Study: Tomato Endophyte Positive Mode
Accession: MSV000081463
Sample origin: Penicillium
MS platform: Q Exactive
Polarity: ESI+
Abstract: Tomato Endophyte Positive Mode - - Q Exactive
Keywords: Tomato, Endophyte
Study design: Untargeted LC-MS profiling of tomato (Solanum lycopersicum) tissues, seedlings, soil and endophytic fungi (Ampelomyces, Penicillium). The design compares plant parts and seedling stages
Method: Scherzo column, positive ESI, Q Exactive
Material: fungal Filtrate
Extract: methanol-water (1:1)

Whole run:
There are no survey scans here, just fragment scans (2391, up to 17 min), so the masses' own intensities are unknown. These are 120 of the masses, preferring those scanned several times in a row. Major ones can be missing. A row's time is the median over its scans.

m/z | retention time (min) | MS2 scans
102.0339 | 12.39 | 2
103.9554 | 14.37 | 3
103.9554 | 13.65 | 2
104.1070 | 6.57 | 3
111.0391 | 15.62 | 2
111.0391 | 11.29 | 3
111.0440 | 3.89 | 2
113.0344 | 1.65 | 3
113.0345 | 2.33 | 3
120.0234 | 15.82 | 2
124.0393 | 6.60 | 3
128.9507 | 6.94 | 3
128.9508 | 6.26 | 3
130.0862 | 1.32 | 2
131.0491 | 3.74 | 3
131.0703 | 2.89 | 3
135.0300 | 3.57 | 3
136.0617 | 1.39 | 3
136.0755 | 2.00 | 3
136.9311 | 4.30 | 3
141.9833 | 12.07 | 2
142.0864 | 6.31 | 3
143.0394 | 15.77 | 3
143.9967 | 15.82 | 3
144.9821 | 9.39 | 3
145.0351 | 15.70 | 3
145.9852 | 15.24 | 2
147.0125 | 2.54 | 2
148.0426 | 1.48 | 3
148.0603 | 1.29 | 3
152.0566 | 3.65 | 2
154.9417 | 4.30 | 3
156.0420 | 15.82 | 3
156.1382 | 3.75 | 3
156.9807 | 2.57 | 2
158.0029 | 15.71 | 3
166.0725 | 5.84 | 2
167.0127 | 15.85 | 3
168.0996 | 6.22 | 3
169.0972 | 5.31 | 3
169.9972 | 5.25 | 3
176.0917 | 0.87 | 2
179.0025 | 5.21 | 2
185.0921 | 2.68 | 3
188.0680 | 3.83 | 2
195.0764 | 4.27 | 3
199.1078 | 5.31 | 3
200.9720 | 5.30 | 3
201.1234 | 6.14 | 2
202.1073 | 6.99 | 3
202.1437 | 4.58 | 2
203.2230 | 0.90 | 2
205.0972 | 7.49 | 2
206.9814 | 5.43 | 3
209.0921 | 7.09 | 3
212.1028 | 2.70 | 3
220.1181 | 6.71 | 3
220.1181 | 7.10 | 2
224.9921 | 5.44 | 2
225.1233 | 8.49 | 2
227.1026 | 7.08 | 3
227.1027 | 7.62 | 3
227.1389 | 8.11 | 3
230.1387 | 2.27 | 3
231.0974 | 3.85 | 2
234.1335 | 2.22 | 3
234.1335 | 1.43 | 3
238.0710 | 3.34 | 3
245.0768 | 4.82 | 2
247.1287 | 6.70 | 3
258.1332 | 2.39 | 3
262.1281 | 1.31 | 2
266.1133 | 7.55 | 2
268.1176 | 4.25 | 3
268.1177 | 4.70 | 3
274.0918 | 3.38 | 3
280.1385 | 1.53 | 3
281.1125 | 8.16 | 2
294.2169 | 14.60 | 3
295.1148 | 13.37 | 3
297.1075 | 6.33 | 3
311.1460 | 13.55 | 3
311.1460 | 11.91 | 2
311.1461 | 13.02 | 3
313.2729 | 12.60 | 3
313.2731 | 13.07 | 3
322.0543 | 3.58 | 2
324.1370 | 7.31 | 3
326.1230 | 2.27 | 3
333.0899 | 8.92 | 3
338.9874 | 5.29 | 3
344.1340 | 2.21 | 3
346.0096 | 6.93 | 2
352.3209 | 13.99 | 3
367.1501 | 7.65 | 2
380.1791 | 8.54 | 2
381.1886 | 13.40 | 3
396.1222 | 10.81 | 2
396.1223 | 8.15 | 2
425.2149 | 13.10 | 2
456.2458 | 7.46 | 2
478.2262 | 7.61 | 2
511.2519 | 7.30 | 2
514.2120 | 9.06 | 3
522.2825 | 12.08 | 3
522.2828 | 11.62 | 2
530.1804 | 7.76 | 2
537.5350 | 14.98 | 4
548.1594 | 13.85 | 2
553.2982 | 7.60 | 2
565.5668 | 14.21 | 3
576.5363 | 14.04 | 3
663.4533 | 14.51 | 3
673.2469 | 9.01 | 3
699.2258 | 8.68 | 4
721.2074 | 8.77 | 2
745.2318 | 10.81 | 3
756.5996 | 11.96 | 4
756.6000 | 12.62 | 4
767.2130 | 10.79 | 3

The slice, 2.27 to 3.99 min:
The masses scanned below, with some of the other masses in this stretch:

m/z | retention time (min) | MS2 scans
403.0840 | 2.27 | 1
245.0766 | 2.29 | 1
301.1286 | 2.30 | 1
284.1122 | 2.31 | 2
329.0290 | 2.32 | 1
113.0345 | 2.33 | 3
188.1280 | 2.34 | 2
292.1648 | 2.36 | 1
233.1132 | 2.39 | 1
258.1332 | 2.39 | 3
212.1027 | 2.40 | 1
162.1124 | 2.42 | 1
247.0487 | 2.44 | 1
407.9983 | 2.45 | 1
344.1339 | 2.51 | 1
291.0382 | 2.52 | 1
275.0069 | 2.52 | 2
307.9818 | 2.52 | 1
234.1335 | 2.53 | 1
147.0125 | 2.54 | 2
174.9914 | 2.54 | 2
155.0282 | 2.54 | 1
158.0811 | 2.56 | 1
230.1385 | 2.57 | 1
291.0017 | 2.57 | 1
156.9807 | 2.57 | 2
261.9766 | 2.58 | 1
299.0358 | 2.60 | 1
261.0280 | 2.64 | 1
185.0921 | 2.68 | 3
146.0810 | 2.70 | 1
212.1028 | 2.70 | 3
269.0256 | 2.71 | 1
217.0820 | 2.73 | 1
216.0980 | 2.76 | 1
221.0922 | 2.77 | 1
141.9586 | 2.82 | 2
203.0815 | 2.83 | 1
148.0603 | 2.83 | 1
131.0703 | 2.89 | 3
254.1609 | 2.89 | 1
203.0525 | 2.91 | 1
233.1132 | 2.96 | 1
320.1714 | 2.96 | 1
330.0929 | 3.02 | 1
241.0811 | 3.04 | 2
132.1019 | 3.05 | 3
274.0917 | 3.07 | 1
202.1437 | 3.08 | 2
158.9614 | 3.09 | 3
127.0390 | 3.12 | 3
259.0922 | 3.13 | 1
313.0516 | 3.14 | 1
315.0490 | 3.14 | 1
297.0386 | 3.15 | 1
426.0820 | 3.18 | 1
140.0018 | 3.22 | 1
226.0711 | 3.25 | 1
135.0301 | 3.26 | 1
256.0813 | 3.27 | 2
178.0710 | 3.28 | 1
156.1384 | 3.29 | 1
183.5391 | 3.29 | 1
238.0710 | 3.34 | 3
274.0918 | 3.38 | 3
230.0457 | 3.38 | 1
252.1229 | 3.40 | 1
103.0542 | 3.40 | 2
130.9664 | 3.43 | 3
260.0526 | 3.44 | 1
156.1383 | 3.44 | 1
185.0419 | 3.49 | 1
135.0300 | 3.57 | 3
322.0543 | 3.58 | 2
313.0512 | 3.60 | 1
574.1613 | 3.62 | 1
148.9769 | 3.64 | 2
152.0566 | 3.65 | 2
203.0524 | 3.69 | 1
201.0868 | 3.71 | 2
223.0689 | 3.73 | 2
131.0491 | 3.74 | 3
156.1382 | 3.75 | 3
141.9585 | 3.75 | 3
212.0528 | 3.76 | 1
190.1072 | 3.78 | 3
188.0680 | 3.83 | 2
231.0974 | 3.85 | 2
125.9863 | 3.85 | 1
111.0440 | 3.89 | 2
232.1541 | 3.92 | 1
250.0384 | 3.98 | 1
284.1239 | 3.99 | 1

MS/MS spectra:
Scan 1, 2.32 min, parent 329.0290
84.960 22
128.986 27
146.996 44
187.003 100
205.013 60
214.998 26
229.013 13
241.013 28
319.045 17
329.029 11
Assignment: Likely calcium adduct ion: CaC10H13N2O8+.

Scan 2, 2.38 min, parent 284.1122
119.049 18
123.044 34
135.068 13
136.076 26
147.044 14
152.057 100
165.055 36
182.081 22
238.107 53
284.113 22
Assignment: Ion C13H18NO6+, likely [M+H]+ of C13H17NO6; structure open. Likely class: Carboxylic acids and derivatives.
Peak formulas, by exact mass: 284.113 C13H18NO6+ (precursor); 238.107 C12H16NO4+ (loss of CH2O2); 182.081 C9H12NO3+ (loss of C4H6O3); 165.055 C9H9O3+ (loss of C4H9NO3); 147.044 C9H7O2+ (loss of C4H11NO4); 136.076 C8H10NO+ (loss of C5H8O5); 135.068 C8H9NO+•; 123.044 C7H7O2+ (loss of C6H11NO4); 119.049 C8H7O+ (loss of C5H11NO5)
Possible structures for C13H17NO6 [M+H]+ (probability): O=C(O)CC(O)CNC(Cc1ccc(O)cc1)C(=O)O (in silico) (0.15); O=C(CNC(Cc1ccc(O)cc1)C(=O)O)C(O)CO (in silico) (0.03); not listed (0.82)

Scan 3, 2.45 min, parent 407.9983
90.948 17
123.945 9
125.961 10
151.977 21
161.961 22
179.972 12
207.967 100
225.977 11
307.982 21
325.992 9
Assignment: Likely inorganic or metal-containing ion.

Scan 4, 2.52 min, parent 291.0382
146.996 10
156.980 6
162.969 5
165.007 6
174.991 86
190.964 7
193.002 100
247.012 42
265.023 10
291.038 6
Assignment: Likely metal adduct ion.

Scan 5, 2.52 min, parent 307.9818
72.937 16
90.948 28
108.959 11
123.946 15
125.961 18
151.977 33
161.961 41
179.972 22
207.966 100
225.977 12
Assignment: Likely inorganic or metal-containing ion.

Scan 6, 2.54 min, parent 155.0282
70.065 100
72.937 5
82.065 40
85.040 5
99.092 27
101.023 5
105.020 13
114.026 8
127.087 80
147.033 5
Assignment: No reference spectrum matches. Formula: undetermined. Low-mass fragments fit 85.040 C3H5N2O+.

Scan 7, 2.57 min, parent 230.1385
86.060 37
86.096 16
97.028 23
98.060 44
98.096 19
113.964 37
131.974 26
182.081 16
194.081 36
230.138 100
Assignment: Best ion formula, uncertain: C11H20NO4+.
Peak formulas, by exact mass: 230.138 C11H20NO4+ (precursor); 182.081 C9H12NO3+; 98.096 C6H12N+ (loss of C5H8O4); 98.060 C5H8NO+ (loss of C6H12O3); 97.028 C5H5O2+ (loss of C6H15NO2); 86.096 C5H12N+ (loss of C6H8O4); 86.060 C4H8NO+ (loss of C7H12O3)

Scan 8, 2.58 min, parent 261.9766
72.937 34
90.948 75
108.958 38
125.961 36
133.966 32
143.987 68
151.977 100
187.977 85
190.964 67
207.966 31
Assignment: Likely inorganic or metal-containing ion.

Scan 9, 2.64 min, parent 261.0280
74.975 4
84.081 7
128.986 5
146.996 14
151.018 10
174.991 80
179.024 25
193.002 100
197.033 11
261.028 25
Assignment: Likely metal adduct ion.

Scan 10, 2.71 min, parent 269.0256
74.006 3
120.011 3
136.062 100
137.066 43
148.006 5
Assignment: Composition C7H13N2O5S2+; not identified further. A better scan would help confirm this.

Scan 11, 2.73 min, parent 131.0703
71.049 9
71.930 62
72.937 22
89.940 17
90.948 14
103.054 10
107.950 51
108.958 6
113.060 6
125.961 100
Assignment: Likely inorganic or metal-containing ion.

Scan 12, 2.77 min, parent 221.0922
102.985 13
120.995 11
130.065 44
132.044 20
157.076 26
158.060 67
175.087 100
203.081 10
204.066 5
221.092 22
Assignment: Ion C11H13N2O3+, likely [M+H]+ of C11H12N2O3; structure open. Likely class: Indoles and derivatives.
Peak formulas, by exact mass: 221.092 C11H13N2O3+ (precursor); 204.066 C11H10NO3+ (loss of NH3); 203.081 C11H11N2O2+ (loss of H2O); 175.087 C10H11N2O+ (loss of CH2O2); 158.060 C10H8NO+ (loss of CH5NO2); 157.076 C10H9N2+ (loss of CH2O2 + H2O); 132.044 C8H6NO+ (loss of C3H7NO2); 130.065 C9H8N+ (loss of C2H5NO3)
Possible structures for C11H12N2O3 [M+H]+ (probability): Oxindolylalanine, NC(CC1C(=O)Nc2ccccc21)C(=O)O (0.38); O=C(O)C1CC2c3ccccc3NOC2N1 (0.04); 2-(3-amino-2-oxo-3,4-dihydro-1H-quinolin-4-yl)acetic acid, NC1C(=O)Nc2ccccc2C1CC(=O)O (0.04); O=C(O)C1CC2(O)c3ccccc3NC2N1 (0.03); not listed (0.51)

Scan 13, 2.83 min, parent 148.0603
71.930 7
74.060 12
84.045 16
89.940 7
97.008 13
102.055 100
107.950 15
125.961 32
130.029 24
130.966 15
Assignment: Ion C5H10NO4+, likely [M+H]+ of C5H9NO4; structure open. Likely class: Carboxylic acids and derivatives. A better scan would help confirm this.
Peak formulas, by exact mass: 102.055 C4H8NO2+ (loss of CH2O2); 84.045 C4H6NO+ (loss of CH2O2 + H2O); 74.060 C3H8NO+ (loss of C2H2O3)
Possible structures for C5H9NO4 [M+H]+ (probability): glutamic acid, NC(CCC(=O)O)C(=O)O (0.08); 4-Hydroxyglutamate semialdehyde, NC(CC(O)C=O)C(=O)O (0.06); threo-beta-Methylaspartic acid, CC(C(=O)O)C(N)C(=O)O (0.05); not listed (0.81)

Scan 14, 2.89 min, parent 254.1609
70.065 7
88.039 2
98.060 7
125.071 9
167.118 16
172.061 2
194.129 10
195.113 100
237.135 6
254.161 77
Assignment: Tentatively Verpacamide A, NC(N)=NCCCC1NC(=O)C2CCCN2C1=O or a related isomer (C11H19N5O2, [M+H]+). Likely class: Carboxylic acids and derivatives.
Peak formulas, by exact mass: 254.161 C11H20N5O2+ (precursor); 237.135 C11H17N4O2+ (loss of NH3); 195.113 C10H15N2O2+ (loss of CH5N3); 194.129 C10H16N3O+ (loss of CH4N2O); 167.118 C9H15N2O+ (loss of C2H5N3O); 125.071 C6H9N2O+ (loss of C5H11N3O); 98.060 C5H8NO+ (loss of C6H12N4O); 70.065 C4H8N+ (loss of C7H12N4O2)

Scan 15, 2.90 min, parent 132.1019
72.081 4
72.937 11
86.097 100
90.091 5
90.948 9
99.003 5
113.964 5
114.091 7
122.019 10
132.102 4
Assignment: Ion C6H14NO2+, likely [M+H]+ of C6H13NO2; structure open. Likely class: Carboxylic acids and derivatives.
Peak formulas, by exact mass: 132.102 C6H14NO2+ (precursor); 114.091 C6H12NO+ (loss of H2O); 90.091 C4H12NO+ (loss of C2H2O); 86.097 C5H12N+ (loss of CH2O2); 72.081 C4H10N+ (loss of C2H4O2)
Possible structures for C6H13NO2 [M+H]+ (probability): Leucine, CC(C)CC(N)C(=O)O (0.22); Isoleucine, CCC(C)C(N)C(=O)O (0.12); Norleucine, CCCCC(N)C(=O)O (0.05); not listed (0.61)

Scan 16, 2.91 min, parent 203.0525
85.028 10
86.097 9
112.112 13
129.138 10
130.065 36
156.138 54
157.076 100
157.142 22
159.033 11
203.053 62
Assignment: Best ion formula, uncertain: C6H12NaO6+. A better scan would help confirm this. Some main peaks are unassigned, so the spectrum may be mixed.

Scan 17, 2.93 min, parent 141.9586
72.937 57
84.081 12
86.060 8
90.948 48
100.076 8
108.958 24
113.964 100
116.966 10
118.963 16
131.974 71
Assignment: Likely inorganic or metal-containing ion.

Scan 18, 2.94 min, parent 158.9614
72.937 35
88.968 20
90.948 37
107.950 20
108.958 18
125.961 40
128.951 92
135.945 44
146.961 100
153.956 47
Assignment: Likely salt cluster ion.

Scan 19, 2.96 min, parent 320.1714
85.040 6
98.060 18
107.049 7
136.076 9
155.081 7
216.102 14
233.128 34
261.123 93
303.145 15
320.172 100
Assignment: Tentatively N=C(N)NCCCC1NC(=O)C(Cc2ccc(O)cc2)NC1=O or a related isomer (C15H21N5O3, [M+H]+).
Peak formulas, by exact mass: 320.172 C15H22N5O3+ (precursor); 303.145 C15H19N4O3+ (loss of NH3); 261.123 C14H17N2O3+ (loss of CH5N3); 233.128 C13H17N2O2+ (loss of C2H5N3O); 216.102 C13H14NO2+ (loss of C2H8N4O); 155.081 C7H11N2O2+ (loss of C8H11N3O); 136.076 C8H10NO+ (loss of C7H12N4O2); 107.049 C7H7O+; 98.060 C5H8NO+; 85.040 C3H5N2O+

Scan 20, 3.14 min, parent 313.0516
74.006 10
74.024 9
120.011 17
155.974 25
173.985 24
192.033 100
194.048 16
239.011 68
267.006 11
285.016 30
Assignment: Ion C9H17N2O6S2+, likely [M+H]+ of C9H16N2O6S2; structure open. Likely class: Carboxylic acids and derivatives.
Peak formulas, by exact mass: 194.048 C6H12NO4S+ (loss of C3H5NO2S); 192.033 C6H10NO4S+ (loss of C3H7NO2S); 173.985 C5H4NO4S+; 120.011 C3H6NO2S+ (loss of C6H11NO4S); 74.024 C2H4NO2+; 74.006 C2H4NS+
Possible structures for C9H16N2O6S2 [M+H]+ (probability): CC(O)C(=O)NC(CSSCC(N)C(=O)O)C(=O)O (in silico) (0.19); not listed (0.81)

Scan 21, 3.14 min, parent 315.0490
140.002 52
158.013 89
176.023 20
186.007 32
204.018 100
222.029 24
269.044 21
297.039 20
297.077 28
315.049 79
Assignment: Best ion formula, uncertain: C9H17N2O6S2+. The selected precursor is its M+2 isotope peak.

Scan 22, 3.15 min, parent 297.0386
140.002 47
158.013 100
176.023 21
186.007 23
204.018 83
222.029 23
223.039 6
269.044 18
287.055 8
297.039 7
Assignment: Likely calcium adduct ion: CaC10H13N2O6+.

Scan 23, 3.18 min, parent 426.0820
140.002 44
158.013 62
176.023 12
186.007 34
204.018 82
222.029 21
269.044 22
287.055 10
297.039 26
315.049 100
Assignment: Likely metal adduct ion.

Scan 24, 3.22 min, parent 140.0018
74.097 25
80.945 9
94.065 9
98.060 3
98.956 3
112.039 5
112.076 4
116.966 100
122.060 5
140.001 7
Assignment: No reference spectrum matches. Formula: undetermined.

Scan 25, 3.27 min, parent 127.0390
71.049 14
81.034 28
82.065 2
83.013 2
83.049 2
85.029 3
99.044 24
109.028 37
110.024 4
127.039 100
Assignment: Composition C6H7O3+; not identified further.
Peak formulas, by exact mass: 127.039 C6H7O3+ (precursor); 109.028 C6H5O2+ (loss of H2O); 99.044 C5H7O2+ (loss of CO); 85.029 C4H5O2+ (loss of C2H2O); 83.049 C5H7O+ (loss of CO2); 83.013 C4H3O2+ (loss of C2H4O); 81.034 C5H5O+ (loss of CH2O2); 71.049 C4H7O+ (loss of C2O2)

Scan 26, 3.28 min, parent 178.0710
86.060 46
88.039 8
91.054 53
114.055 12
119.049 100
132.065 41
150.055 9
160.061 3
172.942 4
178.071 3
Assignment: Ion C6H12NO5+, likely [M+H]+ of C6H11NO5; structure open.

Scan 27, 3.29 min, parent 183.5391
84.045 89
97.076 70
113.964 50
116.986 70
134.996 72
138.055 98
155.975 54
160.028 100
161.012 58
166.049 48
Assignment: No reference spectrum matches. Formula: undetermined.

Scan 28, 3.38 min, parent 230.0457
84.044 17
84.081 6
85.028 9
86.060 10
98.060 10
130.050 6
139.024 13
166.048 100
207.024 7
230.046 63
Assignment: Ion C7H13NNaO4S+, likely [M+Na]+ of C7H13NO4S; structure open. Likely class: Carboxylic acids and derivatives. A better scan would help confirm this.
Peak formulas, by exact mass: 230.046 C7H13NNaO4S+ (precursor); 166.048 C6H9NNaO3+ (loss of CH4OS); 130.050 C5H8NO3+ (loss of C2H5NaOS); 98.060 C5H8NO+ (loss of C2H5NaO3S); 86.060 C4H8NO+ (loss of C3H5NaO3S); 85.028 C4H5O2+ (loss of C3H8NNaO2S); 84.081 C5H10N+ (loss of C2H3NaO4S); 84.044 C4H6NO+ (loss of C3H7NaO3S)
Possible structures for C7H13NO4S [M+Na]+ (probability): N-Acetylmethionine sulfoxide, CC(=O)NC(CCS(C)=O)C(=O)O (0.40); not listed (0.60)

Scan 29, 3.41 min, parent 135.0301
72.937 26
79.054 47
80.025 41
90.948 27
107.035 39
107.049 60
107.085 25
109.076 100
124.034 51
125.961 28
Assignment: Composition C5H3N4O+; not identified further. A better scan would help confirm this. Some main peaks are unassigned, so the spectrum may be mixed.

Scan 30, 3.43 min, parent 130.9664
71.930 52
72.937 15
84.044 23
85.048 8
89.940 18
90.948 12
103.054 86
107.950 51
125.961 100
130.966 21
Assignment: Likely iron adduct ion: FeC2H5NO2+.

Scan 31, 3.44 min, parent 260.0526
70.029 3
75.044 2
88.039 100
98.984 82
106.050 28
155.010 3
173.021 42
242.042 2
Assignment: Likely glycero-3-phosphoserine, NC(COP(=O)(O)OCC(O)CO)C(=O)O (C6H14NO8P, [M+H]+). Likely class: Glycerophospholipids.
Peak formulas, by exact mass: 173.021 C3H10O6P+ (loss of C3H5NO2); 106.050 C3H8NO3+ (loss of C3H7O5P); 98.984 H4O4P+ (loss of C6H11NO4); 88.039 C3H6NO2+ (loss of C3H9O6P)
Possible structures for C6H14NO8P [M+H]+ (probability): glycero-3-phosphoserine, NC(COP(=O)(O)OCC(O)CO)C(=O)O (0.75); NC(COP(=O)(O)OC(CO)CO)C(=O)O (0.05); not listed (0.20)

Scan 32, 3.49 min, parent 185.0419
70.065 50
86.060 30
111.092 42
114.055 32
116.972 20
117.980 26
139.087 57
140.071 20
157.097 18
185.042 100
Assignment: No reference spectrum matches. Formula: undetermined.

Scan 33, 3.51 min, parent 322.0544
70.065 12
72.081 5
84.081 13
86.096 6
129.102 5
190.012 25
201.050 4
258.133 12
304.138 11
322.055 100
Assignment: Best ion formula, uncertain: C10H13KN5O5+. This ion alone may not settle the call.
Peak formulas, by exact mass: 322.055 C10H13KN5O5+ (precursor); 201.050 C7H9N2O5+ (loss of C3H4KN3); 84.081 C5H10N+; 72.081 C4H10N+; 70.065 C4H8N+

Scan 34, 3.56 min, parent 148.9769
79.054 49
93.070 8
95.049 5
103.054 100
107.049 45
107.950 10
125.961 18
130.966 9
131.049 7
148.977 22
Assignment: Likely iron adduct ion: FeC2H7NO3+.

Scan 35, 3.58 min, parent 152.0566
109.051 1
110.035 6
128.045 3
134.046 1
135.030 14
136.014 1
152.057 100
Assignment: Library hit: guanine; C5H5N5O; [M+H]+; Nc1nc(=O)c2[nH]cnc2[nH]1. Compound class: Organoheterocyclic compounds > Imidazopyrimidines.
Peak formulas, by exact mass: 152.057 C5H6N5O+ (precursor); 135.030 C5H3N4O+ (loss of NH3); 134.046 C5H4N5+ (loss of H2O); 110.035 C4H4N3O+ (loss of CH2N2); 109.051 C4H5N4+ (loss of HNCO)

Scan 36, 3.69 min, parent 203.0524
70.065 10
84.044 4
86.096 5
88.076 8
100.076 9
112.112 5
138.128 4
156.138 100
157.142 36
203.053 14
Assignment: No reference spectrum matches. Formula: undetermined.

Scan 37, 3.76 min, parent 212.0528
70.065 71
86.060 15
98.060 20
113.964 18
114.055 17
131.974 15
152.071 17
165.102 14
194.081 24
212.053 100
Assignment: Composition C7H11NNaO5+; not identified further. This ion alone may not settle the call.

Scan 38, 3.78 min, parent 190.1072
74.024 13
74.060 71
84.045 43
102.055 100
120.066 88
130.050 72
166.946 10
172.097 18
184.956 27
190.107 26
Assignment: Composition C8H16NO4+; not identified further. Likely class: Carboxylic acids and derivatives.
Peak formulas, by exact mass: 190.107 C8H16NO4+ (precursor); 172.097 C8H14NO3+ (loss of H2O); 130.050 C5H8NO3+ (loss of C3H8O); 120.066 C4H10NO3+ (loss of C4H6O); 102.055 C4H8NO2+ (loss of C4H8O2); 84.045 C4H6NO+ (loss of C4H10O3); 74.060 C3H8NO+ (loss of C5H8O3); 74.024 C2H4NO2+ (loss of C6H12O2)

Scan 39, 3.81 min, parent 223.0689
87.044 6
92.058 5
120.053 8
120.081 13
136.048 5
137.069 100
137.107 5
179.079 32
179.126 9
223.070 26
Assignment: Ion C8H12N2NaO4+, likely [M+Na]+ of C8H12N2O4; structure open. Likely class: Carboxylic acids and derivatives. This ion alone may not settle the call.
Peak formulas, by exact mass: 223.070 C8H12N2NaO4+ (precursor); 179.079 C7H12N2NaO2+ (loss of CO2); 137.069 C5H10N2NaO+ (loss of C3H2O3); 120.081 C8H10N+ (loss of H2NNaO4); 87.044 C4H7O2+ (loss of C4H5N2NaO2)

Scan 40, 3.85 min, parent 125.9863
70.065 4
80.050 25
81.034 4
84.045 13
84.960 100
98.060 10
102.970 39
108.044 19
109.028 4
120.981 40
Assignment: Likely calcium adduct ion: CaC3H4NO2+.

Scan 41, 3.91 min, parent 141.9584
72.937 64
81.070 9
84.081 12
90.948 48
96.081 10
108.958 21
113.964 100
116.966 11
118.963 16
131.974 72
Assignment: Likely inorganic or metal-containing ion.

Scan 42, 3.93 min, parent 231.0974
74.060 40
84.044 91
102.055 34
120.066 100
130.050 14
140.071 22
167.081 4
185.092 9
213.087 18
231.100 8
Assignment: Composition C9H15N2O5+; not identified further. Likely class: Carboxylic acids and derivatives.
Peak formulas, by exact mass: 231.100 C9H15N2O5+ (precursor); 213.087 C9H13N2O4+ (loss of H2O); 185.092 C8H13N2O3+ (loss of CH2O2); 167.081 C8H11N2O2+ (loss of CH2O2 + H2O); 140.071 C7H10NO2+ (loss of C2H5NO3); 130.050 C5H8NO3+ (loss of C4H7NO2); 120.066 C4H10NO3+ (loss of C5H5NO2); 102.055 C4H8NO2+ (loss of C5H7NO3); 84.044 C4H6NO+ (loss of C5H9NO4); 74.060 C3H8NO+ (loss of C6H7NO4)
Possible structures (probability): CC(O)C(NC(=O)C1CCC(=O)N1)C(=O)O as [M+H]+ (0.25); Glu-Thr, CC(O)C(NC(=O)C(N)CCC(=O)O)C(=O)O as [M+H-H2O]+ (0.20); gamma-glutamylthreonine, CC(O)C(NC(=O)CCC(N)C(=O)O)C(=O)O as [M+H-H2O]+ (0.04); not listed (0.51)

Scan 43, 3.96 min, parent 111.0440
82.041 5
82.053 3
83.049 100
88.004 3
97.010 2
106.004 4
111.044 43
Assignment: Ion C6H7O2+, likely [M+H]+ of C6H6O2; structure open.
Peak formulas, by exact mass: 111.044 C6H7O2+ (precursor); 83.049 C5H7O+ (loss of CO)
Possible structures for C6H6O2 [M+H]+ (probability): Hydroquinone, Oc1ccc(O)cc1 (0.09); Resorcinol, Oc1cccc(O)c1 (0.06); Catechol, Oc1ccccc1O (0.06); 5-Methylfurfural, Cc1ccc(C=O)o1 (0.04); not listed (0.75)

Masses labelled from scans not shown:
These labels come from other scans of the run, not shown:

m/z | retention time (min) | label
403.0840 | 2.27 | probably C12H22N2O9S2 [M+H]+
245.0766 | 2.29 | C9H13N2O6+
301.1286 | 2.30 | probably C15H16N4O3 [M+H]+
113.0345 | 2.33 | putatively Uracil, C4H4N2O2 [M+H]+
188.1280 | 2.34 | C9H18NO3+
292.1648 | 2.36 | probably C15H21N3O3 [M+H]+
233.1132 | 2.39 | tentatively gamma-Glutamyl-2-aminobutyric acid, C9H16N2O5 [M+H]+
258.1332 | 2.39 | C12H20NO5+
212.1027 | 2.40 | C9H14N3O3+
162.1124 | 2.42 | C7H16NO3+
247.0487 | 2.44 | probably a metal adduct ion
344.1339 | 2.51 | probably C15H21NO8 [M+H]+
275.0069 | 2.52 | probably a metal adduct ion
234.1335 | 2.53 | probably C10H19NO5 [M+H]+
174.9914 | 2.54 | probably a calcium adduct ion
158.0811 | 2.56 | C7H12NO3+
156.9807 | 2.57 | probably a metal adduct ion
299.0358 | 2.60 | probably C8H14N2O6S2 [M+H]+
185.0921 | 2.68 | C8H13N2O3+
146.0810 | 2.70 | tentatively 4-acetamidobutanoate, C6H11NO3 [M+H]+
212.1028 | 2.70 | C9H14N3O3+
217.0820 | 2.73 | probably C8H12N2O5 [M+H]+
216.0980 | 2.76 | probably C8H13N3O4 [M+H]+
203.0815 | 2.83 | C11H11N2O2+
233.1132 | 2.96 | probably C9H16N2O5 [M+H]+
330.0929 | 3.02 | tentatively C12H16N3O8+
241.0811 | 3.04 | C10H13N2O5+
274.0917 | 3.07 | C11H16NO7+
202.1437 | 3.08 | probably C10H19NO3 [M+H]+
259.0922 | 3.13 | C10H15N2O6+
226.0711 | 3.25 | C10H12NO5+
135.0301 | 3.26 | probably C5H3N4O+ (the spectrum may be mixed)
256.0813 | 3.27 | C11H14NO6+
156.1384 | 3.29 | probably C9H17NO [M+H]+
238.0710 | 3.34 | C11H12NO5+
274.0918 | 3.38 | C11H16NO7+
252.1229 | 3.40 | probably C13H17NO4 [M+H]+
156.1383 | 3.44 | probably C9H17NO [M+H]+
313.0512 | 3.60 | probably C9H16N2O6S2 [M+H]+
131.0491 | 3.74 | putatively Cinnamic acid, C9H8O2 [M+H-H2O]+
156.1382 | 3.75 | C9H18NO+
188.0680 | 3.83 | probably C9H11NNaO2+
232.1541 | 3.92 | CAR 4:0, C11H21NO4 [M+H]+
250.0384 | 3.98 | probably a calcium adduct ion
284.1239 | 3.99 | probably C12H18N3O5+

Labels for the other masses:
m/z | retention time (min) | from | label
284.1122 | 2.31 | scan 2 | probably C13H17NO6 [M+H]+
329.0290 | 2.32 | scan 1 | probably a calcium adduct ion
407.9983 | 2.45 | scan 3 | probably an inorganic or metal-containing ion
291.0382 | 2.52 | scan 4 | probably a metal adduct ion
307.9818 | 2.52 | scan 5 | probably an inorganic or metal-containing ion
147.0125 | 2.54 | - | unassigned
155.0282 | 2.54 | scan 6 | unassigned
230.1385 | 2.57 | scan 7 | tentatively C11H20NO4+
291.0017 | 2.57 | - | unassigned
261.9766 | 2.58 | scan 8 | probably an inorganic or metal-containing ion
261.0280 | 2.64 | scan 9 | probably a metal adduct ion
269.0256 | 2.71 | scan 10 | probably C7H13N2O5S2+
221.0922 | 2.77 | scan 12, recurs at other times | probably C11H12N2O3 [M+H]+ (perhaps background, or a peak's tail)
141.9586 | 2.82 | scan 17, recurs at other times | probably an inorganic or metal-containing ion (perhaps background, or a peak's tail)
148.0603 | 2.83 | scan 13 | probably C5H9NO4 [M+H]+
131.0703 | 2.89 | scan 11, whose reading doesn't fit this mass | unassigned
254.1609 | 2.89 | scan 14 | tentatively Verpacamide A or an isomer, C11H19N5O2 [M+H]+
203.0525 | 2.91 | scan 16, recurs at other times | tentatively C6H12NaO6+ (the spectrum may be mixed) (perhaps background, or a peak's tail)
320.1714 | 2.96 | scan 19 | tentatively N=C(N)NCCCC1NC(=O)C(Cc2ccc(O)cc2)NC1=O or an isomer, C15H21N5O3 [M+H]+
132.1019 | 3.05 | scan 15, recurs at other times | probably C6H13NO2 [M+H]+ (perhaps background, or a peak's tail)
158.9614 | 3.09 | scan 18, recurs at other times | probably a salt cluster ion (perhaps background, or a peak's tail)
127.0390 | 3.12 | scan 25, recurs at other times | C6H7O3+ (perhaps background, or a peak's tail)
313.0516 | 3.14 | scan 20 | probably C9H16N2O6S2 [M+H]+
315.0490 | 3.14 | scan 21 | perhaps an isotope peak of C9H17N2O6S2+
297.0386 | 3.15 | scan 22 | probably a calcium adduct ion
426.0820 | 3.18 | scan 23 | probably a metal adduct ion
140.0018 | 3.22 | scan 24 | unassigned
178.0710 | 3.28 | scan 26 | probably C6H11NO5 [M+H]+
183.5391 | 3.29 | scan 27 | unassigned
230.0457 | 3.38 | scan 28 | probably C7H13NO4S [M+Na]+
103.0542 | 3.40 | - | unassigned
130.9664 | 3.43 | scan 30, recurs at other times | probably an iron adduct ion (perhaps background, or a peak's tail)
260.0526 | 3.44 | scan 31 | likely glycero-3-phosphoserine, C6H14NO8P [M+H]+
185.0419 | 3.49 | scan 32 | unassigned
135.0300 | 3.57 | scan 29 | probably C5H3N4O+ (the spectrum may be mixed)
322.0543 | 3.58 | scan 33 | tentatively C10H13KN5O5+
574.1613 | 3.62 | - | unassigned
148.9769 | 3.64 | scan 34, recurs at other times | probably an iron adduct ion (perhaps background, or a peak's tail)
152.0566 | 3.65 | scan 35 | putatively guanine, C5H5N5O [M+H]+
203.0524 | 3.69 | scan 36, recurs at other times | unassigned (perhaps background, or a peak's tail)
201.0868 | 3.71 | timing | probably [M+H]+ of the molecule that gives 223.0689 (C8H12N2O4)
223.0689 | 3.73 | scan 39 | probably C8H12N2O4 [M+Na]+
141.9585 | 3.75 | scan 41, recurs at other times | probably an inorganic or metal-containing ion (perhaps background, or a peak's tail)
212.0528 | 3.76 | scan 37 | probably C7H11NNaO5+
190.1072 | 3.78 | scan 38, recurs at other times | C8H16NO4+ (perhaps background, or a peak's tail)
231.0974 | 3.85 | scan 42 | C9H15N2O5+
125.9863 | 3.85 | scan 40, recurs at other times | probably a calcium adduct ion (perhaps background, or a peak's tail)
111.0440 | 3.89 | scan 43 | probably C6H6O2 [M+H]+

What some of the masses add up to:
- At 3.73 min, 2 masses probably come from one molecule, C8H12N2O4: 223.0689 [M+Na]+ and 201.0868 [M+H]+.